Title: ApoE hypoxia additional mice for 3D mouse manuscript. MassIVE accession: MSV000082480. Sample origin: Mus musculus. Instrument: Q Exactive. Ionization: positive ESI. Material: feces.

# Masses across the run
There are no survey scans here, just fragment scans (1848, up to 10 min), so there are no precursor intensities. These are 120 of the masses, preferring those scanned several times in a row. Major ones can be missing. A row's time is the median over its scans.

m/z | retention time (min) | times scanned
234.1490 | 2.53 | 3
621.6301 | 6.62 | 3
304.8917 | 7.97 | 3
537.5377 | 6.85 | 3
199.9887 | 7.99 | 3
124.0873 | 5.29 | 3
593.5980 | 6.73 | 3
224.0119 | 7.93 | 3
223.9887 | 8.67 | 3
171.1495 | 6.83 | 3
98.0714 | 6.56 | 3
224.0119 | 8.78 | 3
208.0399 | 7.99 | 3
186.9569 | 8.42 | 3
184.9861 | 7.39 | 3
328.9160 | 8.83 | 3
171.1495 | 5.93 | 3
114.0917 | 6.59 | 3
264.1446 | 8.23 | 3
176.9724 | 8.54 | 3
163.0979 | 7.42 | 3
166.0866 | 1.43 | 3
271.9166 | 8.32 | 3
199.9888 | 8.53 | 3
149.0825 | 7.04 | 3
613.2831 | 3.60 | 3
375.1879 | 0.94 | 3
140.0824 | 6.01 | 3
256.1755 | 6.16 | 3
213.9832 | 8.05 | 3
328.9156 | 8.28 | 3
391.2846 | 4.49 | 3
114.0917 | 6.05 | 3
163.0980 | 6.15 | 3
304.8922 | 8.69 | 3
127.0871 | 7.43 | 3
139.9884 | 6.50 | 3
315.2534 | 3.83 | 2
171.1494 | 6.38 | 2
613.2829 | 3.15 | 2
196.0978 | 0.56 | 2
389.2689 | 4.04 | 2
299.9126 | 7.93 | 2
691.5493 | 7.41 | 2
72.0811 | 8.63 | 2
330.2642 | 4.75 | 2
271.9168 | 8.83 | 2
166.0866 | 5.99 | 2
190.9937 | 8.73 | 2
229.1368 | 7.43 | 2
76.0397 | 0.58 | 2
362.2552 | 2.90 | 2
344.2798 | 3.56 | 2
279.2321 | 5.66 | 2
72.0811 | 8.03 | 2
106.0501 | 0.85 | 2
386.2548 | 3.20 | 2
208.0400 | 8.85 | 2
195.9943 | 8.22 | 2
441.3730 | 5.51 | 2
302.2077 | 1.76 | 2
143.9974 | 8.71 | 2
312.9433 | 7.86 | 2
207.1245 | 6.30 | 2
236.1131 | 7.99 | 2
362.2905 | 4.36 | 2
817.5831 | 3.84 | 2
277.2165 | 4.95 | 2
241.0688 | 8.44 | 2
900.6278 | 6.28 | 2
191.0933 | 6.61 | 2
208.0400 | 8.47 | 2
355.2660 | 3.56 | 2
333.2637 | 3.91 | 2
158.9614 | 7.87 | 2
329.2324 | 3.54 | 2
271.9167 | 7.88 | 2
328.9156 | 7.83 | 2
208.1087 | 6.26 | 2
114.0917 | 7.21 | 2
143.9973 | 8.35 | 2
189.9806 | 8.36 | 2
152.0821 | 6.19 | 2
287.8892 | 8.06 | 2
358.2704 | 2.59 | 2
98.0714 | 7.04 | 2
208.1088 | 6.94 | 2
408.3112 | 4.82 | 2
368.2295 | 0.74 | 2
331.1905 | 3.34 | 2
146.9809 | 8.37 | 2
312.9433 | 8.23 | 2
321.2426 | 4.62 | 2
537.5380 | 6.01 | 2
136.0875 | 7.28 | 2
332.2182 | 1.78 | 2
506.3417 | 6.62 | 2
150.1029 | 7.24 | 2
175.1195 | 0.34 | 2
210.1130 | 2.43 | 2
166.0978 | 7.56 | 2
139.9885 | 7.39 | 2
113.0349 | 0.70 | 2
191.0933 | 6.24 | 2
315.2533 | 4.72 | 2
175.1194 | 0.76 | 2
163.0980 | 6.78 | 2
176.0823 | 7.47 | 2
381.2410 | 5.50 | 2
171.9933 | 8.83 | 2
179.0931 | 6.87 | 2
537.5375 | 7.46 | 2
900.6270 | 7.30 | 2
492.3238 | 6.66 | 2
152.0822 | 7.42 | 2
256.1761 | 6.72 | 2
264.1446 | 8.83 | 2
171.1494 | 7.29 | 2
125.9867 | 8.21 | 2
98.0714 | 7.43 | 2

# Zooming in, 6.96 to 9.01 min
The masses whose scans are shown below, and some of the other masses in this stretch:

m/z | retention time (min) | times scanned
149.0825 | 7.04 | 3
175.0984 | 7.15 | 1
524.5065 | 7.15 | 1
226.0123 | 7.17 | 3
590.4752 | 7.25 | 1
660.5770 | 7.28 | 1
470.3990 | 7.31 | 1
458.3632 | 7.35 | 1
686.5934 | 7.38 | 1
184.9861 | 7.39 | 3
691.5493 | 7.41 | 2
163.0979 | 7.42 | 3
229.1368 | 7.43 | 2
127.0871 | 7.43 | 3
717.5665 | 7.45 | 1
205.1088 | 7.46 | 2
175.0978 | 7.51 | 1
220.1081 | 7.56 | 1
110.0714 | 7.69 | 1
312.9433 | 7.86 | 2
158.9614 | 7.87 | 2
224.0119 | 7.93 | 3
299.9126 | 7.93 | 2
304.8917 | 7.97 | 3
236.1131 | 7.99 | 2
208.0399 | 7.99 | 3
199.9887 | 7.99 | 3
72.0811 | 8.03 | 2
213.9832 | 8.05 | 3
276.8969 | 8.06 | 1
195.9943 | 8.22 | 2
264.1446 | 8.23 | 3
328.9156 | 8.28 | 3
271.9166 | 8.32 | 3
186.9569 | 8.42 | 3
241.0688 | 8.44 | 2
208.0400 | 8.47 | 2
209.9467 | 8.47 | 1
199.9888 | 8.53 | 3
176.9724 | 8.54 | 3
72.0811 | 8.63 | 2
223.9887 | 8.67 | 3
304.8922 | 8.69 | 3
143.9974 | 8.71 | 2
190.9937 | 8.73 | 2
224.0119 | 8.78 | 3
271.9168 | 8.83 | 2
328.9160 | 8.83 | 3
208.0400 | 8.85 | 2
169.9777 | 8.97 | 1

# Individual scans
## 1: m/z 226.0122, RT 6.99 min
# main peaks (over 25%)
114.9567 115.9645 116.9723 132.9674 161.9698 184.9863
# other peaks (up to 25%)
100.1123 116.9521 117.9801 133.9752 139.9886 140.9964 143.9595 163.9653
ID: Reads as inorganic or metal-containing ion.

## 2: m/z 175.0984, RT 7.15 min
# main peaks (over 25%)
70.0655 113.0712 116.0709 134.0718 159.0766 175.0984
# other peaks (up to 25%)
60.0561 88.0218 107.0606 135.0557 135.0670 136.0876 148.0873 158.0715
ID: Composition C9H11N4+; not identified further.
Annotated peaks:
  175.0984 C9H11N4+ (precursor)
  158.0715 C9H8N3+
  148.0873 C8H10N3+
  136.0876 C7H10N3+
  135.0670 C6H7N4+
  134.0718 C7H8N3+
  107.0606 C6H7N2+
  70.0655 C4H8N+

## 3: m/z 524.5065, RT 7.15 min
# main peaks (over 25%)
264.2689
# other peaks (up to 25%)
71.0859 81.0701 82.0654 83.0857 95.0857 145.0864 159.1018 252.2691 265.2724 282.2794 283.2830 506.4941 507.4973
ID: Lipid: Cer 18:1;O2/15:0 (C33H65NO3, [M+H]+).
Annotated peaks:
  282.2794 C18H36NO+
  264.2689 C18H34N+
  252.2691 C17H34N+
  145.0864 C7H13O3+
  82.0654 C5H8N+

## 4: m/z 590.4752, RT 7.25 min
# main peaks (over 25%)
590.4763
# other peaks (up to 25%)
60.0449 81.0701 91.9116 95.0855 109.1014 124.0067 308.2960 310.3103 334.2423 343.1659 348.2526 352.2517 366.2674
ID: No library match. No formula scored well. Low-mass fragments fit 109.1014 C8H13+, 95.0855 C7H11+, 81.0701 C6H9+, 60.0449 C2H6NO+.

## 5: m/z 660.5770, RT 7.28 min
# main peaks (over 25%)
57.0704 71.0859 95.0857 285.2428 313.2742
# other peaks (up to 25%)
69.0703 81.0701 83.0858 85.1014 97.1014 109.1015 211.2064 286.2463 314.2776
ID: Ion C38H78NO7+, likely [M+NH4]+ of C38H74O7; structure open. Class: Glycerolipids.
Possible structures for C38H74O7 [M+NH4]+ (probability):
  CCCCCCCCCCCCCCCC(=O)OCC(O)COCC(O)COC(=O)CCCCCCCCCCCCCCC (in silico), p=9%
  CCCCCCCCCCCCCCCC(=O)OCC(CO)OC(CO)COC(=O)CCCCCCCCCCCCCCC, p=6%
  CC(C)CCCCCCCCCCCCC(=O)OCC(O)COCC(O)COC(=O)CCCCCCCCCCCCC(C)C, p=5%
  CCCCCCCCCCCCCCCC(=O)OCC(COCC(O)CO)OC(=O)CCCCCCCCCCCCCCC (in silico), p=3%
  not listed, p=77%
Annotated peaks:
  313.2742 C19H37O3+
  285.2428 C17H33O3+
  211.2064 C14H27O+
  109.1015 C8H13+
  97.1014 C7H13+
  95.0857 C7H11+
  85.1014 C6H13+
  83.0858 C6H11+
  81.0701 C6H9+
  71.0859 C5H11+
  69.0703 C5H9+
  57.0704 C4H9+

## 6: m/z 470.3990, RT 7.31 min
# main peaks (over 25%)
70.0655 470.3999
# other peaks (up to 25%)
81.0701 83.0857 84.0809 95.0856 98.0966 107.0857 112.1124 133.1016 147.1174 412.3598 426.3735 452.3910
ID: Ion formula probably C31H52NO2+.
Annotated peaks:
  470.3999 C31H52NO2+ (precursor)
  452.3910 C31H50NO+
  426.3735 C29H48NO+
  412.3598 C28H46NO+
  147.1174 C11H15+
  133.1016 C10H13+
  112.1124 C7H14N+
  107.0857 C8H11+
  98.0966 C6H12N+
  95.0856 C7H11+
  84.0809 C5H10N+
  83.0857 C6H11+
  81.0701 C6H9+
  70.0655 C4H8N+

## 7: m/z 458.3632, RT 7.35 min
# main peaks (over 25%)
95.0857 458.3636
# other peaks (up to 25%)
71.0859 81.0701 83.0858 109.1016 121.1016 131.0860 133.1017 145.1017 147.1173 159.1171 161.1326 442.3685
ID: Composition C29H48NO3+; not identified further.
Annotated peaks:
  458.3636 C29H48NO3+ (precursor)
  161.1326 C12H17+
  159.1171 C12H15+
  147.1173 C11H15+
  145.1017 C11H13+
  133.1017 C10H13+
  131.0860 C10H11+
  121.1016 C9H13+
  109.1016 C8H13+
  95.0857 C7H11+
  83.0858 C6H11+
  81.0701 C6H9+
  71.0859 C5H11+

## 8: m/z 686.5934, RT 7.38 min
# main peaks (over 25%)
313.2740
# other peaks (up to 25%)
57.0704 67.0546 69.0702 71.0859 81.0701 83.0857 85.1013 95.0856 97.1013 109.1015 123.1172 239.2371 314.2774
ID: Ion formula probably C40H80NO7+.
Annotated peaks:
  313.2740 C19H37O3+
  239.2371 C16H31O+
  123.1172 C9H15+
  109.1015 C8H13+
  97.1013 C7H13+
  95.0856 C7H11+
  85.1013 C6H13+
  83.0857 C6H11+
  81.0701 C6H9+
  71.0859 C5H11+
  69.0702 C5H9+
  67.0546 C5H7+
  57.0704 C4H9+

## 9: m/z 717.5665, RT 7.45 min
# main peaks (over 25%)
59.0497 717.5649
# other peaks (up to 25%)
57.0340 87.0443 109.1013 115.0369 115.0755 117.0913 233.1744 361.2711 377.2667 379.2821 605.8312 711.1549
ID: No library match. No formula scored well. Low-mass fragments fit 117.0913 C6H13O2+, 115.0755 C6H11O2+, 109.1013 C8H13+, 87.0443 C4H7O2+, 59.0497 C3H7O+, 57.0340 C3H5O+.

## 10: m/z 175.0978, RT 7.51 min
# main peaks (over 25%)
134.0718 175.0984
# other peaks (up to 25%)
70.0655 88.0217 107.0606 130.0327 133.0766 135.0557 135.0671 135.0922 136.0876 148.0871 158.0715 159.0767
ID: Composition C9H11N4+; not identified further.
Annotated peaks:
  175.0984 C9H11N4+ (precursor)
  158.0715 C9H8N3+
  148.0871 C8H10N3+
  136.0876 C7H10N3+
  135.0922 C8H11N2+
  135.0671 C6H7N4+
  134.0718 C7H8N3+
  133.0766 C8H9N2+
  107.0606 C6H7N2+
  70.0655 C4H8N+

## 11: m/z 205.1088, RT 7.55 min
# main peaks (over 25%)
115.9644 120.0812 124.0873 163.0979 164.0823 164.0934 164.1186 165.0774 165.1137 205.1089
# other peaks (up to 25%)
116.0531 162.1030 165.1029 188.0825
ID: Ion formula probably C10H13N4O+. Another ion of the same compound would help confirm this.
Annotated peaks:
  205.1089 C10H13N4O+ (precursor)
  188.0825 C10H10N3O+
  165.1029 C9H13N2O+
  165.0774 C7H9N4O+
  164.0823 C8H10N3O+
  163.0979 C8H11N4+
  162.1030 C9H12N3+
  124.0873 C6H10N3+
  120.0812 C8H10N+

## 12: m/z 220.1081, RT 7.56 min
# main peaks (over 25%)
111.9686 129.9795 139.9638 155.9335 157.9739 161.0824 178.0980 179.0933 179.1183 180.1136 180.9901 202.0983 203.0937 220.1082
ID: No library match. No formula scored well. Neutral losses: H2O to 202.0983, C2H2O to 178.0980. Low-mass fragments fit 161.0824 C8H9N4+.

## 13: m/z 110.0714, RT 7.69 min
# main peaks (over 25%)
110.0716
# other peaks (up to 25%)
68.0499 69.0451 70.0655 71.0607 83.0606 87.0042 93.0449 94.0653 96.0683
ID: Composition C5H8N3+; not identified further.
Annotated peaks:
  110.0716 C5H8N3+ (precursor)
  93.0449 C5H5N2+
  83.0606 C4H7N2+
  71.0607 C3H7N2+
  70.0655 C4H8N+
  69.0451 C3H5N2+
  68.0499 C4H6N+

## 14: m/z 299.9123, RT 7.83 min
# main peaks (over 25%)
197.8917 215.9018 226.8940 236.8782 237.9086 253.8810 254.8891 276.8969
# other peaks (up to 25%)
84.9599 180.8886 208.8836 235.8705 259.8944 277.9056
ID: Reads as inorganic or metal-containing ion.

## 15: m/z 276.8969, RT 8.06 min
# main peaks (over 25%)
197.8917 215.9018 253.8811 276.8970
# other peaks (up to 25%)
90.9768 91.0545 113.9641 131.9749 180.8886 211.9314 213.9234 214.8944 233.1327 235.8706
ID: Reads as inorganic or metal-containing ion.

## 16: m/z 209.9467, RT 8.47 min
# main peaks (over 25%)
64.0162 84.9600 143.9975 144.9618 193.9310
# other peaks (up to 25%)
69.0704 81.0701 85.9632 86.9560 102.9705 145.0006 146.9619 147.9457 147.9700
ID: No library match. No formula scored well.

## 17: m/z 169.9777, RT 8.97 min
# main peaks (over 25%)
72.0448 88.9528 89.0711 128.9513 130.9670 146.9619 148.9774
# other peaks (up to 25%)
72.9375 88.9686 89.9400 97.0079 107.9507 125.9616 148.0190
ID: Reads as inorganic or metal-containing ion.

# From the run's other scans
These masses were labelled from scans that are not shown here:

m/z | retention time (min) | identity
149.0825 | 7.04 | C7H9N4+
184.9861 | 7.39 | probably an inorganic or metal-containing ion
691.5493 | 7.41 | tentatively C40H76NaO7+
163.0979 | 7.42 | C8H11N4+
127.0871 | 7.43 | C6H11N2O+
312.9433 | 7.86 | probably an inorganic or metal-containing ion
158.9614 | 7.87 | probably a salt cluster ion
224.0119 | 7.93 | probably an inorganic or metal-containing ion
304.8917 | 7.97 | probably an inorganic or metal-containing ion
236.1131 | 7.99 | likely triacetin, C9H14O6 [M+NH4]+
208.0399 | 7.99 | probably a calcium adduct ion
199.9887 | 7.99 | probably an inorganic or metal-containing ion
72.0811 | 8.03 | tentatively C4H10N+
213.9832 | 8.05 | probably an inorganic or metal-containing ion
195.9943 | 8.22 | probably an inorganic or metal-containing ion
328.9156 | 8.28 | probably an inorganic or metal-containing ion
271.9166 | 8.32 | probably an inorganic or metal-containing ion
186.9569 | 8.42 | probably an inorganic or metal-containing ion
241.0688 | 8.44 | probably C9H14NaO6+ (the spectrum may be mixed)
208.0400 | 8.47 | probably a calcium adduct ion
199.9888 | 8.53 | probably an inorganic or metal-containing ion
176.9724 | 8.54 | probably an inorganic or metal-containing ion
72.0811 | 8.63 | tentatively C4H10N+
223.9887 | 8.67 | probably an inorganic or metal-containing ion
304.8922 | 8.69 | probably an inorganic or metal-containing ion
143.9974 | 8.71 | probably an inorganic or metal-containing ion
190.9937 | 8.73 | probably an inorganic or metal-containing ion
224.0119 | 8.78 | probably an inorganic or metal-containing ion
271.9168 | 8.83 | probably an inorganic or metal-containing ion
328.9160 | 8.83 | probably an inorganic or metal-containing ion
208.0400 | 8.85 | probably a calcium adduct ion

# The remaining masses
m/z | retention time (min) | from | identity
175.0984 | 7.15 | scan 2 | C9H11N4+
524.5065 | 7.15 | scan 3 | Cer 18:1;O2/15:0, C33H65NO3 [M+H]+
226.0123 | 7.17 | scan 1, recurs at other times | probably an inorganic or metal-containing ion (perhaps background, or a peak's tail)
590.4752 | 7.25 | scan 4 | no label
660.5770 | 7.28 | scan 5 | probably C38H74O7 [M+NH4]+
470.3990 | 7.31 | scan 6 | tentatively C31H52NO2+
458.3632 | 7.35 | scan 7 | C29H48NO3+
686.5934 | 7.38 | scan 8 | tentatively C40H80NO7+
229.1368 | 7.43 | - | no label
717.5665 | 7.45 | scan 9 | no label
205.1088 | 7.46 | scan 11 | tentatively C10H13N4O+
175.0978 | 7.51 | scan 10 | C9H11N4+
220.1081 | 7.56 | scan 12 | no label
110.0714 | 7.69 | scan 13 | C5H8N3+
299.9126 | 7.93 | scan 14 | probably an inorganic or metal-containing ion
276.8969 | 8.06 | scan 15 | probably an inorganic or metal-containing ion
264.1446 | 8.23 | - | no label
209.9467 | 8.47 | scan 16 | no label
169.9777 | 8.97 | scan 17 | probably an inorganic or metal-containing ion